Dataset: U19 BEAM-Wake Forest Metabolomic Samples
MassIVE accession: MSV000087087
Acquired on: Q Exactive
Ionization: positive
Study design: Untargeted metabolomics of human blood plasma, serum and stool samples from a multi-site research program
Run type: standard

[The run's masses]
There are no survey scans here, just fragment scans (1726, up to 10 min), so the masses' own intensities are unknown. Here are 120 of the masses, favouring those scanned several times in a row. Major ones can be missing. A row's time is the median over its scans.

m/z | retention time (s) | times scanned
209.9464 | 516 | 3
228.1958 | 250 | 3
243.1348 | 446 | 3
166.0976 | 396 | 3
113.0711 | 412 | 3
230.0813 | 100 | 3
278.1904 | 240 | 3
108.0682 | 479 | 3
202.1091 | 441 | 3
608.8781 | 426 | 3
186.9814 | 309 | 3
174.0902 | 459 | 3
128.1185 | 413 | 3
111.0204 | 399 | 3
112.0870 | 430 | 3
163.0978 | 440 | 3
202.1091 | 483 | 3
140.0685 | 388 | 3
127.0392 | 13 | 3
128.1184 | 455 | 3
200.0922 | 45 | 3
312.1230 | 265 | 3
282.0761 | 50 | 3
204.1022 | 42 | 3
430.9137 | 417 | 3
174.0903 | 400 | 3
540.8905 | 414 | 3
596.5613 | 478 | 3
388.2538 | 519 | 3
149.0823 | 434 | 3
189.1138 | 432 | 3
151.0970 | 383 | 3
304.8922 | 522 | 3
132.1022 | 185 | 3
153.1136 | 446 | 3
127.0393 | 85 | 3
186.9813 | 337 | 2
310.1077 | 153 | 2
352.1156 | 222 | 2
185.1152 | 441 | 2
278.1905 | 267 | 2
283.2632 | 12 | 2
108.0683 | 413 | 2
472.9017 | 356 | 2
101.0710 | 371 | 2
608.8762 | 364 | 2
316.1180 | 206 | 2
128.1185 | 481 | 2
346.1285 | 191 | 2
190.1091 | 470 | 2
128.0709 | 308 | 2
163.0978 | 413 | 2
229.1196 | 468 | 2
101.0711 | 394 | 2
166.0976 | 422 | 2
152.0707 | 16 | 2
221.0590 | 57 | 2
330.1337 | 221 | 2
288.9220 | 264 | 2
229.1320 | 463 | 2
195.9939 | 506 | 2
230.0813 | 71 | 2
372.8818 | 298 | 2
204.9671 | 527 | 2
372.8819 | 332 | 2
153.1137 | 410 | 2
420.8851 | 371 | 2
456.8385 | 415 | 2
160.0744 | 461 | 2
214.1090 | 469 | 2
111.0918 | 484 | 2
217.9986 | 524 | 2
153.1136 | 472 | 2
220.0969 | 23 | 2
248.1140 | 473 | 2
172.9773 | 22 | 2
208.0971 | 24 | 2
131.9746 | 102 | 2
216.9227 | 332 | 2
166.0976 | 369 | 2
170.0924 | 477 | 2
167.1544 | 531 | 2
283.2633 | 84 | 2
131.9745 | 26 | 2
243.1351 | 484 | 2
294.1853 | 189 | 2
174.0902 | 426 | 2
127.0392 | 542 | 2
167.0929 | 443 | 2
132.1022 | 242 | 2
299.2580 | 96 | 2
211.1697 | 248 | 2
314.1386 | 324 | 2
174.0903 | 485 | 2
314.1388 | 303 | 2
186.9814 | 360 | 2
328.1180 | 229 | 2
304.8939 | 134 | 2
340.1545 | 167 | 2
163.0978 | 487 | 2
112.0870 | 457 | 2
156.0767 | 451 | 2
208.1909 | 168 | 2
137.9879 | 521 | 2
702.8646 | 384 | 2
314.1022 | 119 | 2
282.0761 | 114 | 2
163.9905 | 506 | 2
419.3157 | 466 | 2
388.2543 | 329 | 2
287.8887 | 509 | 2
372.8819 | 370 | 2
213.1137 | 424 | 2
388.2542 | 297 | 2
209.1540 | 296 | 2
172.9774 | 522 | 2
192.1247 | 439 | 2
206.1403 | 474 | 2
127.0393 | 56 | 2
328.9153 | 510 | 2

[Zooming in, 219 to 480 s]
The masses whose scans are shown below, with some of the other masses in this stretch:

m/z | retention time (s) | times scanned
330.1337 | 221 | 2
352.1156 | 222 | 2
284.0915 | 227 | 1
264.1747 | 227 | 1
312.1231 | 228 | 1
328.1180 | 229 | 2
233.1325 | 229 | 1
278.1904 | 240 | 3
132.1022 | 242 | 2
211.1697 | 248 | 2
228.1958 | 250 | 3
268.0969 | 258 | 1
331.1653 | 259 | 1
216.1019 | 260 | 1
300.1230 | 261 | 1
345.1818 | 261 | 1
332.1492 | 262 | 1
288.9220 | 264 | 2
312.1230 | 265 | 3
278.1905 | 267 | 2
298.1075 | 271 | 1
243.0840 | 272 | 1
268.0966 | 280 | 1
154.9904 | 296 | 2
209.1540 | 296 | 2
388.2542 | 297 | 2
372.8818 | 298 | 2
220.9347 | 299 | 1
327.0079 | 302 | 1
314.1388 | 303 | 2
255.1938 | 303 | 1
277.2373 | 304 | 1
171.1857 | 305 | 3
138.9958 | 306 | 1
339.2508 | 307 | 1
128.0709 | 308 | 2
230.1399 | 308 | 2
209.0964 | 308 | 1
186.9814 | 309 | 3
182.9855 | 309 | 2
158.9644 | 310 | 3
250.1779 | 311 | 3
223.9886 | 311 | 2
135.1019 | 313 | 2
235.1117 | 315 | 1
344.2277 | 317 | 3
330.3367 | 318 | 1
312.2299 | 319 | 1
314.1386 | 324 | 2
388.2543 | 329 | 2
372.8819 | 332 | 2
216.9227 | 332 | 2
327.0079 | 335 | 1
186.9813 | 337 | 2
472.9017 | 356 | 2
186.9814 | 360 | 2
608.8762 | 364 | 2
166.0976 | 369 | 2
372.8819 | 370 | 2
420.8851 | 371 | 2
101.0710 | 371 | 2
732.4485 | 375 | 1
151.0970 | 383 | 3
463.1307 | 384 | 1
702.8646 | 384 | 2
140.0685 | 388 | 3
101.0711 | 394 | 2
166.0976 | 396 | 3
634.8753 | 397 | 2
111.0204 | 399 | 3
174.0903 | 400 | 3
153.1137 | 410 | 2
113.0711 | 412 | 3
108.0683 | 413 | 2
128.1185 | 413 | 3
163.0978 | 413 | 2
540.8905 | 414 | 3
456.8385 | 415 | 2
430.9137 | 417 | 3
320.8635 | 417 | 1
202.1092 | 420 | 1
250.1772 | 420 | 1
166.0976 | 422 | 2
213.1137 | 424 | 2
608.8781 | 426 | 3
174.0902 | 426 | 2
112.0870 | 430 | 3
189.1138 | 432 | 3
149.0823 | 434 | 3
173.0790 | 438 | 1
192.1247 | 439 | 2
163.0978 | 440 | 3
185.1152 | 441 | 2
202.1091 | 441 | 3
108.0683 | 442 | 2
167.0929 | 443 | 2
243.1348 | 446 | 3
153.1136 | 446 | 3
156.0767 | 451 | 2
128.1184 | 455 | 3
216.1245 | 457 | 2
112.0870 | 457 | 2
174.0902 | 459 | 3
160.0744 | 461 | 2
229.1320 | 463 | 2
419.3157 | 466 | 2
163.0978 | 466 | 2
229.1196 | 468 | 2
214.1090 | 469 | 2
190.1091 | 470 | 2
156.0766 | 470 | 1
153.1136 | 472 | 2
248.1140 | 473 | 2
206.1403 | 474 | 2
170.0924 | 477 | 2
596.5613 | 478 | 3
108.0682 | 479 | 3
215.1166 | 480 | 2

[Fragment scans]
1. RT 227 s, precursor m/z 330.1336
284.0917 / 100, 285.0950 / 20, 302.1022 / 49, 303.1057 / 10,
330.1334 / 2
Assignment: C18H20NO5+; most likely C18H19NO5 as [M+H]+. No structure assigned.
Peaks: 284.0917 C16H14NO4+ (loss of C2H6O) | 302.1022 C16H16NO5+ (loss of C2H4) | 330.1334 C18H20NO5+ precursor

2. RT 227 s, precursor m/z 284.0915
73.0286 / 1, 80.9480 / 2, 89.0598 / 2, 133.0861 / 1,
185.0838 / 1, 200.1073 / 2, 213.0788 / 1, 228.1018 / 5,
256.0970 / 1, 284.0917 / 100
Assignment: Level 4: C16H14NO4+.
Peaks: 73.0286 C3H5O2+ | 185.0838 C12H11NO+• | 200.1073 C13H14NO+ (loss of C3O3) | 213.0788 C13H11NO2+• | 228.1018 C14H14NO2+ (loss of C2O2) | 256.0970 C15H14NO3+ (loss of CO) | 284.0917 C16H14NO4+ precursor

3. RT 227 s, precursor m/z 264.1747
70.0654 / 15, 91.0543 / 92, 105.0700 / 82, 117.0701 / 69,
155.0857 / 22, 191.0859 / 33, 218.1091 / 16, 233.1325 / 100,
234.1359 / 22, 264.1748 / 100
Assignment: [M+H]+ of Nortriptyline (C19H21N); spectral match. CNCCC=C1c2ccccc2CCc2ccccc21.
Peaks: 70.0654 C4H8N+ | 91.0543 C7H7+ benzyl/tropylium | 105.0700 C8H9+ | 117.0701 C9H9+ | 155.0857 C12H11+ | 191.0859 C15H11+ (loss of C4H11N) | 218.1091 C17H14+• | 233.1325 C18H17+ (loss of CH5N) | 264.1748 C19H22N+ precursor

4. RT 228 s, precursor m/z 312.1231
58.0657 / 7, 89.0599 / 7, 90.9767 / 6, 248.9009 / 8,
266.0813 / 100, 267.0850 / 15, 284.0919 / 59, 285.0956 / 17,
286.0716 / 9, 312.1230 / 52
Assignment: C18H18NO4+; most likely C18H17NO4 as [M+H]+. No structure assigned.
Peaks: 58.0657 C3H8N+ | 266.0813 C16H12NO3+ (loss of C2H6O) | 284.0919 C16H14NO4+ (loss of C2H4) | 312.1230 C18H18NO4+ precursor

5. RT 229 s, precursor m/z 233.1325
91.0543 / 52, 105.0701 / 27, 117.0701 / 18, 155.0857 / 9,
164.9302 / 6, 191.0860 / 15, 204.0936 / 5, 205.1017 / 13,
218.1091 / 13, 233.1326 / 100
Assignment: Ion formula C18H17+; adduct and structure open.
Peaks: 91.0543 C7H7+ | 105.0701 C8H9+ | 117.0701 C9H9+ | 155.0857 C12H11+ (loss of C6H6) | 191.0860 C15H11+ (loss of C3H6) | 205.1017 C16H13+ (loss of C2H4) | 218.1091 C17H14+• | 233.1326 C18H17+ precursor

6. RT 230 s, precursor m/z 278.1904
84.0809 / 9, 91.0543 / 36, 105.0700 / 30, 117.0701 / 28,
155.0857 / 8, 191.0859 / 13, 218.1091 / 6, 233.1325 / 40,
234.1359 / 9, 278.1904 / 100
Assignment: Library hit: Amitriptyline; C20H23N; [M+H]+; CN(C)CCC=C1c2ccccc2CCc2ccccc21.
Peaks: 84.0809 C5H10N+ | 91.0543 C7H7+ benzyl/tropylium | 105.0700 C8H9+ | 117.0701 C9H9+ | 155.0857 C12H11+ | 191.0859 C15H11+ (loss of C5H13N) | 218.1091 C17H14+• | 233.1325 C18H17+ (loss of C2H7N) | 278.1904 C20H24N+ precursor

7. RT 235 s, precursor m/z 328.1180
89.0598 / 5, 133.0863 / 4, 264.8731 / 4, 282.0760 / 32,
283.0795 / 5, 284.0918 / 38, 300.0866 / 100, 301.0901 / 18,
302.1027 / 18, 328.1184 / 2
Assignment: Level 4: C18H17NO5 | [M+H]+.
Peaks: 282.0760 C16H12NO4+ (loss of C2H6O) | 284.0918 C16H14NO4+ (loss of C2H4O) | 300.0866 C16H14NO5+ (loss of C2H4) | 302.1027 C16H16NO5+ (loss of C2H2) | 328.1184 C18H18NO5+ precursor

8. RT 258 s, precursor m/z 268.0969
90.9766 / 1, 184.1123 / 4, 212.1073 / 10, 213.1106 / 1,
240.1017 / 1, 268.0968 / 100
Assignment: Ion formula C16H14NO3+; adduct and structure open.
Peaks: 184.1123 C13H14N+ (loss of C3O3) | 212.1073 C14H14NO+ (loss of C2O2) | 240.1017 C15H14NO2+ (loss of CO) | 268.0968 C16H14NO3+ precursor

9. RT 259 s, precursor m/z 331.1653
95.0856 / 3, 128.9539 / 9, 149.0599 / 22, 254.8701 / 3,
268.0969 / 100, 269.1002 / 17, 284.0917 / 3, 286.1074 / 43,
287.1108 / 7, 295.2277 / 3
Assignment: Likely Coumarin 314, CCOC(=O)c1cc2cc3c4c(c2oc1=O)CCCN4CCC3 (C18H19NO4, [M+NH4]+). Class: Coumarins and derivatives.
Peaks: 149.0599 C9H9O2+ | 268.0969 C16H14NO3+ (piece *C(=O)c1cc2cc3c4c(c2oc1=O)CCCN4CCC3) | 286.1074 C16H16NO4+ (loss of C2H7N)
Possible structures for C18H19NO4 [M+NH4]+ (probability): Coumarin 314, CCOC(=O)c1cc2cc3c4c(c2oc1=O)CCCN4CCC3 (0.85) | not listed (0.15)

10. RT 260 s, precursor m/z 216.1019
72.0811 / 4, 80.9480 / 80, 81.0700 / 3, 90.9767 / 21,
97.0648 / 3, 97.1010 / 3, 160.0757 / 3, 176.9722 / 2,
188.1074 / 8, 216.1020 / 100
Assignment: Tentative composition C13H14NO2+. Another ion of the same compound would help confirm this. Much of the strong signal is not assigned to this ion.

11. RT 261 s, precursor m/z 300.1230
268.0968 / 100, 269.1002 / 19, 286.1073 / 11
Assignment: C17H18NO4+; most likely C17H17NO4 as [M+H]+. No structure assigned.
Peaks: 268.0968 C16H14NO3+ (loss of CH4O) | 286.1073 C16H16NO4+ (loss of CH2)
Possible structures for C17H17NO4 [M+H]+ (probability): COC(=O)c1cc2cc3c4c(c2oc1=O)CCCN4CCC3 (in silico) (0.20) | not listed (0.80)

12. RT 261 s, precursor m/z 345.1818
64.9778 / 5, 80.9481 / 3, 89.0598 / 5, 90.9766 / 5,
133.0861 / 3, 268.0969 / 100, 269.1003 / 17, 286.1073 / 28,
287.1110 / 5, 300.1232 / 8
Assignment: Tentative composition C19H25N2O4+.
Peaks: 268.0969 C16H14NO3+ | 286.1073 C16H16NO4+ (loss of C3H9N) | 300.1232 C17H18NO4+ (loss of C2H7N)
Possible structures for C19H21NO4 [M+NH4]+ (probability): CCCOC(=O)c1cccc(N2C(=O)C3C4CCC(C4)C3C2=O)c1 (0.12) | CC(C)OC(=O)c1cccc(N2C(=O)C3C4CCC(C4)C3C2=O)c1 (0.08) | CC(C)OC(=O)c1cc2cc3c4c(c2oc1=O)CCCN4CCC3 (0.04) | not listed (0.76)

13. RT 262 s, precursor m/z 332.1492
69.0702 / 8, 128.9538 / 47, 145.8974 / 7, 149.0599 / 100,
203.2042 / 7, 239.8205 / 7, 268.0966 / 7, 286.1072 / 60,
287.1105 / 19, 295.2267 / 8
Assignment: Ion formula C18H22NO5+; adduct and structure open.
Peaks: 69.0702 C5H9+ | 149.0599 C9H9O2+ | 268.0966 C16H14NO3+ | 286.1072 C16H16NO4+ (loss of C2H6O)

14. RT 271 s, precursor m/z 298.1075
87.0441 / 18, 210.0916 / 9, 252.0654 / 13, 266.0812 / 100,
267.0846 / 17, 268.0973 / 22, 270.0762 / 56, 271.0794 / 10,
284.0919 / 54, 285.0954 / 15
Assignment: C17H16NO4+; most likely C17H15NO4 as [M+H]+. No structure assigned.
Peaks: 87.0441 C4H7O2+ | 210.0916 C14H12NO+ (loss of C3H4O3) | 252.0654 C15H10NO3+ (loss of C2H6O) | 266.0812 C16H12NO3+ (loss of CH4O) | 268.0973 C16H14NO3+ (loss of CH2O) | 270.0762 C15H12NO4+ (loss of C2H4) | 284.0919 C16H14NO4+ (loss of CH2)

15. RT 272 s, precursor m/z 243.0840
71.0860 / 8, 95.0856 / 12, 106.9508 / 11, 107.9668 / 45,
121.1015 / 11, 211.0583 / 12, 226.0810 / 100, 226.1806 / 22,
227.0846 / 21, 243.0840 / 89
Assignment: Level 4: C15H15OS+.
Peaks: 95.0856 C7H11+ | 211.0583 C14H11S+ (loss of CH4O) | 226.0810 C15H14S+• | 243.0840 C15H15OS+ precursor

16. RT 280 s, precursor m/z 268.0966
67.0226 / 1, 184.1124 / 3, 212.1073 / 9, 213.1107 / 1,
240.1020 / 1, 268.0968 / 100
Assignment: Ion formula C16H14NO3+; adduct and structure open. Class: Coumarins and derivatives.
Peaks: 184.1124 C13H14N+ (loss of C3O3) | 212.1073 C14H14NO+ (loss of C2O2) | 240.1020 C15H14NO2+ (loss of CO) | 268.0968 C16H14NO3+ precursor

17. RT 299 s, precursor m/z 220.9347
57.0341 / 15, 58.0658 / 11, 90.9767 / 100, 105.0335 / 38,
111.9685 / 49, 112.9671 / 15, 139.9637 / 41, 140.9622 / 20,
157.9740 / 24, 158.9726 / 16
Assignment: Likely inorganic or metal-containing ion.

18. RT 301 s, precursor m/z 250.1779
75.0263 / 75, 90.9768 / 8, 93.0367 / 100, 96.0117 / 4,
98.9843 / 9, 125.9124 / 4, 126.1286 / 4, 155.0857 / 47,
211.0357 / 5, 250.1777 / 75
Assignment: Ion formula C13H25NNaO2+; adduct and structure open. Another ion of the same compound would help confirm this. Much of the strong signal is not assigned to this ion.

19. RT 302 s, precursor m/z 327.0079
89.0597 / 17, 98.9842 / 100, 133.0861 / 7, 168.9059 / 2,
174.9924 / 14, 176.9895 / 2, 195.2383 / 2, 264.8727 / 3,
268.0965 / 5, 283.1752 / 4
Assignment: Tentative composition C9H19Cl3O4P+. A better scan would help confirm this.
Possible structures for C9H18Cl3O4P [M+H]+ (probability): Tris(2-chloropropyl) phosphate, CC(Cl)COP(=O)(OCC(C)Cl)OCC(C)Cl (0.28) | Tris(1-chloro-2-propyl)phosphate, CC(CCl)OP(=O)(OC(C)CCl)OC(C)CCl (0.12) | bis(1-chloropropan-2-yl) 2-chloropropyl phosphate, CC(Cl)COP(=O)(OC(C)CCl)OC(C)CCl (0.04) | 1-chloropropan-2-yl bis(2-chloropropyl) phosphate, CC(Cl)COP(=O)(OCC(C)Cl)OC(C)CCl (0.03) | Tris(3-chloropropyl) phosphate, O=P(OCCCCl)(OCCCCl)OCCCCl (0.03) | not listed (0.50)

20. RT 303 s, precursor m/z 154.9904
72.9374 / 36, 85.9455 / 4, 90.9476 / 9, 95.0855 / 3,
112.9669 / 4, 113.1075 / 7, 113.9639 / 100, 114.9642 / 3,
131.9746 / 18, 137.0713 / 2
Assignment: Likely inorganic or metal-containing ion.

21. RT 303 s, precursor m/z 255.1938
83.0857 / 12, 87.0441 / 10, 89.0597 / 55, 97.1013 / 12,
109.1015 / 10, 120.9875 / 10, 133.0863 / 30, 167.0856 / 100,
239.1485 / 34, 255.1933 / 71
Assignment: Tentative composition C13H28NaO3+. Another ion of the same compound would help confirm this.

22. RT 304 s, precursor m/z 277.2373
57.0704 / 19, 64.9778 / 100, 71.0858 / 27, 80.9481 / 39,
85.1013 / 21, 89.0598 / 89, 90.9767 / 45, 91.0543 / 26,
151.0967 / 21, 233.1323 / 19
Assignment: Ion formula C15H33O4+; adduct and structure open.

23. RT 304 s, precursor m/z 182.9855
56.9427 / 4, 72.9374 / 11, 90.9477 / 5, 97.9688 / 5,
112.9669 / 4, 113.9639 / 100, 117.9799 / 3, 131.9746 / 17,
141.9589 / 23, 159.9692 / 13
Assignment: Likely inorganic or metal-containing ion.

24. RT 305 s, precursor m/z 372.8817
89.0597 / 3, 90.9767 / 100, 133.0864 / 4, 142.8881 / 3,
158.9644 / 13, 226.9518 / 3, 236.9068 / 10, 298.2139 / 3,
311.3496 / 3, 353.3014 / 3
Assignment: Likely inorganic or metal-containing ion.

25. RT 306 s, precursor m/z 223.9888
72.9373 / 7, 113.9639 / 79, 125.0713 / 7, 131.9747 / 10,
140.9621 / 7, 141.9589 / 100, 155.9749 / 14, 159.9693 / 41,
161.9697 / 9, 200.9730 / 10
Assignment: Likely inorganic or metal-containing ion.

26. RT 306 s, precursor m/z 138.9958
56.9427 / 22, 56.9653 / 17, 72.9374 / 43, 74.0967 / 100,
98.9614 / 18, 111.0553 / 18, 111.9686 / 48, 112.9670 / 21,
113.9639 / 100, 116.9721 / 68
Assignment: Likely inorganic or metal-containing ion.

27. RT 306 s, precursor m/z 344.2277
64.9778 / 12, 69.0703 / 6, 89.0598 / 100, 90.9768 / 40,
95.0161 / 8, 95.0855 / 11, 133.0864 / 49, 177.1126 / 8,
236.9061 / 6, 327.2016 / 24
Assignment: Tentatively heptaethylene glycol, OCCOCCOCCOCCOCCOCCOCCO (C14H30O8, [M+NH4]+). Class: Organooxygen compounds.
Peaks: 69.0703 C5H9+ | 89.0598 C4H9O2+ | 95.0855 C7H11+ | 133.0864 C6H13O3+ | 177.1126 C8H17O4+ | 327.2016 C14H31O8+ (loss of NH3)
Possible structures for C14H30O8 [M+NH4]+ (probability): heptaethylene glycol, OCCOCCOCCOCCOCCOCCOCCO (0.58) | not listed (0.42)

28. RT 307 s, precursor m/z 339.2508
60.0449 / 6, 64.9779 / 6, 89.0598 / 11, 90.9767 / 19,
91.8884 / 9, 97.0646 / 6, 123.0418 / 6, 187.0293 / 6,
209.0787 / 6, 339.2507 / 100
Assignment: Tentative composition C18H36NaO4+.

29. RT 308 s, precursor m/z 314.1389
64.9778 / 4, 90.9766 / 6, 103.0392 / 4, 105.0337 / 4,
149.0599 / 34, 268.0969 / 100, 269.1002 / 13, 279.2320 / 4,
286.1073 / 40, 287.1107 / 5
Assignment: [M+H]+ of C18H19NO4: Coumarin 314, CCOC(=O)c1cc2cc3c4c(c2oc1=O)CCCN4CCC3.
Peaks: 105.0337 C7H5O+ | 149.0599 C9H9O2+ | 268.0969 C16H14NO3+ (loss of C2H6O) | 286.1073 C16H16NO4+ (loss of C2H4)
Possible structures for C18H19NO4 [M+H]+ (probability): Coumarin 314, CCOC(=O)c1cc2cc3c4c(c2oc1=O)CCCN4CCC3 (0.94) | not listed (0.06)

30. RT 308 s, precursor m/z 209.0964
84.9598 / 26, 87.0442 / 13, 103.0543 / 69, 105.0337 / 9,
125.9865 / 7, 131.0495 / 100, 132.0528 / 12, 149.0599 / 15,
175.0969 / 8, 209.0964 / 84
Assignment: C15H13O+; most likely C15H12O as [M+H]+. No structure assigned.
Peaks: 103.0543 C8H7+ | 105.0337 C7H5O+ | 131.0495 C9H7O+ (loss of C6H6) | 209.0964 C15H13O+ precursor
Possible structures for C15H12O [M+H]+ (probability): Chalcone, O=C(C=Cc1ccccc1)c1ccccc1 (0.13) | O=C1CC(c2ccccc2)c2ccccc21 (0.13) | 3,3-diphenylprop-1-en-1-one, O=C=CC(c1ccccc1)c1ccccc1 (0.05) | not listed (0.69)

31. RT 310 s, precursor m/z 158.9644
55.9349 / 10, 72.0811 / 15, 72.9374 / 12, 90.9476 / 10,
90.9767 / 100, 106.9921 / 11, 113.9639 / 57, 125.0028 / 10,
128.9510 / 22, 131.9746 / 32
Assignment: Likely salt cluster ion.

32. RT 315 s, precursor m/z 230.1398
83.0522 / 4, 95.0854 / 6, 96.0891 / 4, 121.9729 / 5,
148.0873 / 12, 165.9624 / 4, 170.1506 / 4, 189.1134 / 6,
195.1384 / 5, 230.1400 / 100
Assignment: Tentative composition C12H16N5+. A better scan would help confirm this.

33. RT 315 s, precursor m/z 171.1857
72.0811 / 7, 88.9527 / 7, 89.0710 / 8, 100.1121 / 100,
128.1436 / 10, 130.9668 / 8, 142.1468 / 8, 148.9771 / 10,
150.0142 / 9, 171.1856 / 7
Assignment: C10H23N2+; most likely C10H22N2 as [M+H]+. No structure assigned.
Peaks: 72.0811 C4H10N+ (loss of C6H13N) | 100.1121 C6H14N+ (loss of C4H9N) | 128.1436 C8H18N+ (loss of C2H5N) | 171.1856 C10H23N2+ precursor

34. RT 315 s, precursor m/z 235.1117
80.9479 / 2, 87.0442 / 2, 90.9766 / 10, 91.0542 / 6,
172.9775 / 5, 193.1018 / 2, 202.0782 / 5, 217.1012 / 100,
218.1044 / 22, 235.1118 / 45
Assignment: Tentative composition C17H15O+. This spectrum alone may not be enough to confirm it.
Peaks: 91.0542 C7H7+ | 217.1012 C17H13+ (loss of H2O) | 235.1118 C17H15O+ precursor
Possible structures for C17H14O [M+H]+ (probability): CC(=O)C1c2ccccc2C=Cc2ccccc21 (0.31) | CC12CC(=O)C(c3ccccc31)c1ccccc12 (0.06) | CC(=O)C12CC(c3ccccc31)c1ccccc12 (0.04) | not listed (0.59)

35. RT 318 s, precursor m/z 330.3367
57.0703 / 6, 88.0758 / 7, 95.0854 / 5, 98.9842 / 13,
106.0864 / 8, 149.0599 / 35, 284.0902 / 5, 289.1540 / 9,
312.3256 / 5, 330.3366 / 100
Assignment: Ion formula C20H44NO2+; adduct and structure open.

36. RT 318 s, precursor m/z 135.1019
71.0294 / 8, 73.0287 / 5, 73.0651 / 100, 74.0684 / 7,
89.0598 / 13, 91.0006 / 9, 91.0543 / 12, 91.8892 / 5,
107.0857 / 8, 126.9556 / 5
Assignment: Likely 2-(2-Ethoxyethoxy)ethanol, CCOCCOCCO (C6H14O3, [M+H]+). Class: Organooxygen compounds. A better scan would help confirm this.
Peaks: 73.0287 C3H5O2+ | 73.0651 C4H9O+ (piece *CCOCC) | 89.0598 C4H9O2+ (loss of C2H6O)
Possible structures for C6H14O3 [M+H]+ (probability): 2-(2-Ethoxyethoxy)ethanol, CCOCCOCCO (0.78) | not listed (0.22)

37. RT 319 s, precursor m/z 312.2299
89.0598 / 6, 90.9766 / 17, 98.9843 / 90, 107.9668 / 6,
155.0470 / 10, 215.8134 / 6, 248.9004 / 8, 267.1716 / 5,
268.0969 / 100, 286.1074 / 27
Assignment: C14H35NO4P+; most likely C14H31O4P as [M+NH4]+. No structure assigned. Much of the strong signal is not assigned to this ion.

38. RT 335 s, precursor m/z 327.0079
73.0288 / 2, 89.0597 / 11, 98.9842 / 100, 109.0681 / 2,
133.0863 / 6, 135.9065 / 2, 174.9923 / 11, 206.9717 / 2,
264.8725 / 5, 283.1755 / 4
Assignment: Ion formula C9H19Cl3O4P+; adduct and structure open. Class: Organic phosphoric acids and derivatives.
Possible structures for C9H18Cl3O4P [M+H]+ (probability): Tris(1-chloro-2-propyl)phosphate, CC(CCl)OP(=O)(OC(C)CCl)OC(C)CCl (0.28) | bis(1-chloropropan-2-yl) 2-chloropropyl phosphate, CC(Cl)COP(=O)(OC(C)CCl)OC(C)CCl (0.05) | Tris(2-chloropropyl) phosphate, CC(Cl)COP(=O)(OCC(C)Cl)OCC(C)Cl (0.04) | not listed (0.63)

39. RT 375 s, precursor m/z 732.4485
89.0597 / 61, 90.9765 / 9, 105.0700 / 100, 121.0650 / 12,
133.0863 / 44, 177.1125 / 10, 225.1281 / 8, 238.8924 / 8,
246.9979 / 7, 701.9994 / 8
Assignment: By mass alone: 133.0863 C6H13O3+, 121.0650 C8H9O+, 105.0700 C8H9+, 89.0597 C4H9O2+.

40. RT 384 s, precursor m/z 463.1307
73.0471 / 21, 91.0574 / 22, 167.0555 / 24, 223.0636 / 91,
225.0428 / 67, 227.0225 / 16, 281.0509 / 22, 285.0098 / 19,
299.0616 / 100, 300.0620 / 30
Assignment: C23H25F3N2O5S, [M+H-2H2O]+, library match (level 2). SMILES N1(c2ccc(OC(F)(F)F)cc2)CC(C)N(S(=O)(=O)c2cccc3c2CC(C(=O)O)C3)C(C)C1.
Peaks: 91.0574 C4H11S+ | 281.0509 C16H11NO2S+• | 299.0616 C16H13NO3S+•

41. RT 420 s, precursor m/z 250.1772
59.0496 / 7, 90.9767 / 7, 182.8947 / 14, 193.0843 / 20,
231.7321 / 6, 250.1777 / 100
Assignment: Tentative composition C13H25NNaO2+. Another ion of the same compound would help confirm this.

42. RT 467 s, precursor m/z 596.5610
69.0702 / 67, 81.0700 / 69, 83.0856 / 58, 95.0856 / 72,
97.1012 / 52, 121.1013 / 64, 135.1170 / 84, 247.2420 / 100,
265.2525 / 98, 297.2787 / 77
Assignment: C37H74NO4+; most likely C37H70O4 as [M+NH4]+. No structure assigned.
Peaks: 69.0702 C5H9+ | 81.0700 C6H9+ | 83.0856 C6H11+ | 95.0856 C7H11+ | 97.1012 C7H13+ | 121.1013 C9H13+ | 135.1170 C10H15+ | 247.2420 C18H31+ | 265.2525 C18H33O+ | 297.2787 C19H37O2+

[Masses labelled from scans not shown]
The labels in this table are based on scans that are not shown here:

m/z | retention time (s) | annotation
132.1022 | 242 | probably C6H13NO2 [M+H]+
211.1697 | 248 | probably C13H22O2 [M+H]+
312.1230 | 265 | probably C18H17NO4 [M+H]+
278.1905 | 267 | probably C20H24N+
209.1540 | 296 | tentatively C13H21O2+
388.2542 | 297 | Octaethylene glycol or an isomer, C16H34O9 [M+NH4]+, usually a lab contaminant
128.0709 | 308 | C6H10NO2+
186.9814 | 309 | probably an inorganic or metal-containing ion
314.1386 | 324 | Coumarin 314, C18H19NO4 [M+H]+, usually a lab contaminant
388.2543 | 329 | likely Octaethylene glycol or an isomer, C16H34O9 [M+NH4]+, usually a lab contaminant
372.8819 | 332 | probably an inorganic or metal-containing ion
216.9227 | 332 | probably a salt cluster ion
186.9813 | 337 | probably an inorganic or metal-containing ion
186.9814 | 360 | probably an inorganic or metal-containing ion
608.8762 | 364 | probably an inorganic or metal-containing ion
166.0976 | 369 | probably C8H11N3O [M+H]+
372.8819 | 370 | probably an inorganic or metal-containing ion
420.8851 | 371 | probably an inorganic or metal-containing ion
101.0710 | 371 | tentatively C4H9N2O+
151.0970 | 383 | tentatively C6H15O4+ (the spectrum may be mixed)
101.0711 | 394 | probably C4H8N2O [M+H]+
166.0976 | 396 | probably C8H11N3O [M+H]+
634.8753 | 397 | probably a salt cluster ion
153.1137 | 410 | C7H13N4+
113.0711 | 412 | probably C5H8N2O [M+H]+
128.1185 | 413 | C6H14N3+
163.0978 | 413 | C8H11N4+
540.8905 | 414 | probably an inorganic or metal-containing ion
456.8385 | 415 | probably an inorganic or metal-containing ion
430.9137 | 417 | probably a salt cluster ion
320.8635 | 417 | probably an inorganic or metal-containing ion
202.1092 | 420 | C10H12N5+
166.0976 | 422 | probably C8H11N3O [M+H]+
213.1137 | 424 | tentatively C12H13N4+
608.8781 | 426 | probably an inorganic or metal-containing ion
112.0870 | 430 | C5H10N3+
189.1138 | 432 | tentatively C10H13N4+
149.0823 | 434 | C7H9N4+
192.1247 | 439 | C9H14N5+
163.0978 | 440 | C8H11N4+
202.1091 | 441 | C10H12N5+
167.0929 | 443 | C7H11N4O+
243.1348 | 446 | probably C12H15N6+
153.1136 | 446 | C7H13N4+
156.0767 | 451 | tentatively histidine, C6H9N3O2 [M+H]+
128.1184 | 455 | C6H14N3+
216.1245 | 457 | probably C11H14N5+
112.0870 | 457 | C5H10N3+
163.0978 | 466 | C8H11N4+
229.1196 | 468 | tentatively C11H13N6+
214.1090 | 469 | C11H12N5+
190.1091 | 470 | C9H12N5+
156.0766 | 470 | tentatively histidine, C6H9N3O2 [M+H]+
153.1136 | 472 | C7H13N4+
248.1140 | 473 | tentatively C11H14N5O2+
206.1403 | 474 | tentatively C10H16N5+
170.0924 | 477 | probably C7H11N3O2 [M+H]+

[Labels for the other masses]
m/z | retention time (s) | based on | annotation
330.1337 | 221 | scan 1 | probably C18H19NO5 [M+H]+
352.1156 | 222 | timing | probably [M+Na]+ of the molecule that gives 330.1337 (C18H19NO5)
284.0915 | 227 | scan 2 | C16H14NO4+
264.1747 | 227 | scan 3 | putatively Nortriptyline, C19H21N [M+H]+
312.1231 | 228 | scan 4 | probably C18H17NO4 [M+H]+
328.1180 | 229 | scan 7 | probably C18H17NO5 [M+H]+
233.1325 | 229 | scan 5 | C18H17+
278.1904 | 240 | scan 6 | putatively Amitriptyline, C20H23N [M+H]+
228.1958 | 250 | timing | probably [M+NH4]+ of the molecule that gives 211.1697 (C13H22O2)
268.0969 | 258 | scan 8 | C16H14NO3+
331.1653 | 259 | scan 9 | likely Coumarin 314, C18H19NO4 [M+NH4]+, usually a lab contaminant
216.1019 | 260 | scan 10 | tentatively C13H14NO2+ (the spectrum may be mixed)
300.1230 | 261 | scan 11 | probably C17H17NO4 [M+H]+
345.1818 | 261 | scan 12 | tentatively C19H25N2O4+
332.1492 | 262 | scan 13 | C18H22NO5+
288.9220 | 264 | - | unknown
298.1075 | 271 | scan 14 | probably C17H15NO4 [M+H]+
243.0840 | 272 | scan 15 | C15H15OS+
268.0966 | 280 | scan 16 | C16H14NO3+
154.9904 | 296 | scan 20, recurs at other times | probably an inorganic or metal-containing ion (perhaps background, or a peak's tail)
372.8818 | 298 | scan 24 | probably an inorganic or metal-containing ion
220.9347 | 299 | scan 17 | probably an inorganic or metal-containing ion
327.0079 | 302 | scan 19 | tentatively C9H19Cl3O4P+
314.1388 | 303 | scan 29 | Coumarin 314, C18H19NO4 [M+H]+, usually a lab contaminant
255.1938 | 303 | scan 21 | tentatively C13H28NaO3+
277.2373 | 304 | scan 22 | probably C15H33O4+
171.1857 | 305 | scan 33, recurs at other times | probably C10H22N2 [M+H]+ (perhaps background, or a peak's tail)
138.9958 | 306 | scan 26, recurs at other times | probably an inorganic or metal-containing ion (perhaps background, or a peak's tail)
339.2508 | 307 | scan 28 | tentatively C18H36NaO4+
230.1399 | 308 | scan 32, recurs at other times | tentatively C12H16N5+ (perhaps background, or a peak's tail)
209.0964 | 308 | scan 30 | probably C15H12O [M+H]+
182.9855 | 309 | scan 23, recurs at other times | probably an inorganic or metal-containing ion (perhaps background, or a peak's tail)
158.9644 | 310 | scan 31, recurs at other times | probably a salt cluster ion (perhaps background, or a peak's tail)
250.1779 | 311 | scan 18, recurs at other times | probably C13H25NNaO2+ (the spectrum may be mixed) (perhaps background, or a peak's tail)
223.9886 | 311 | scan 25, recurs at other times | probably an inorganic or metal-containing ion (perhaps background, or a peak's tail)
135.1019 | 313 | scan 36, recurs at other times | likely 2-(2-Ethoxyethoxy)ethanol, C6H14O3 [M+H]+, usually a lab contaminant (perhaps background, or a peak's tail)
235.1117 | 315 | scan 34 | tentatively C17H15O+
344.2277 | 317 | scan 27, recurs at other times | tentatively heptaethylene glycol, C14H30O8 [M+NH4]+, usually a lab contaminant (perhaps background, or a peak's tail)
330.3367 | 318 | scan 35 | probably C20H44NO2+
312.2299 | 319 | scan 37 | probably C14H31O4P [M+NH4]+ (the spectrum may be mixed)
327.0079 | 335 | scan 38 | C9H19Cl3O4P+
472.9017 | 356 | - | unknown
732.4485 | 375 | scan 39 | unknown
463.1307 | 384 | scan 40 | putatively CC1CN(c2ccc(OC(F)(F)F)cc2)CC(C)N1S(=O)(=O)c1cccc2c1CC(C(=O)O)C2, C23H25F3N2O5S [M+H-2H2O]+
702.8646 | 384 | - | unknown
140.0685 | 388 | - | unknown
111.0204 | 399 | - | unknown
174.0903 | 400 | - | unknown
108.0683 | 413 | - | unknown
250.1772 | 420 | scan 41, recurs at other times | tentatively C13H25NNaO2+ (perhaps background, or a peak's tail)
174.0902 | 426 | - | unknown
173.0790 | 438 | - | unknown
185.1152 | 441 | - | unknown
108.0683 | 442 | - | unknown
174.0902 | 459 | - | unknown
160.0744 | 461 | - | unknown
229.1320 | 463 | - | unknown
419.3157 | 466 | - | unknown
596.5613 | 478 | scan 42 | probably C37H70O4 [M+NH4]+
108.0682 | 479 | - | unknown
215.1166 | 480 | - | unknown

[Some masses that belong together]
- At 221 s, 2 masses probably come from one molecule, C18H19NO5: 330.1337 [M+H]+ and 352.1156 [M+Na]+.
- At 248 s, 2 masses probably come from one molecule, C13H22O2: 211.1697 [M+H]+ and 228.1958 [M+NH4]+.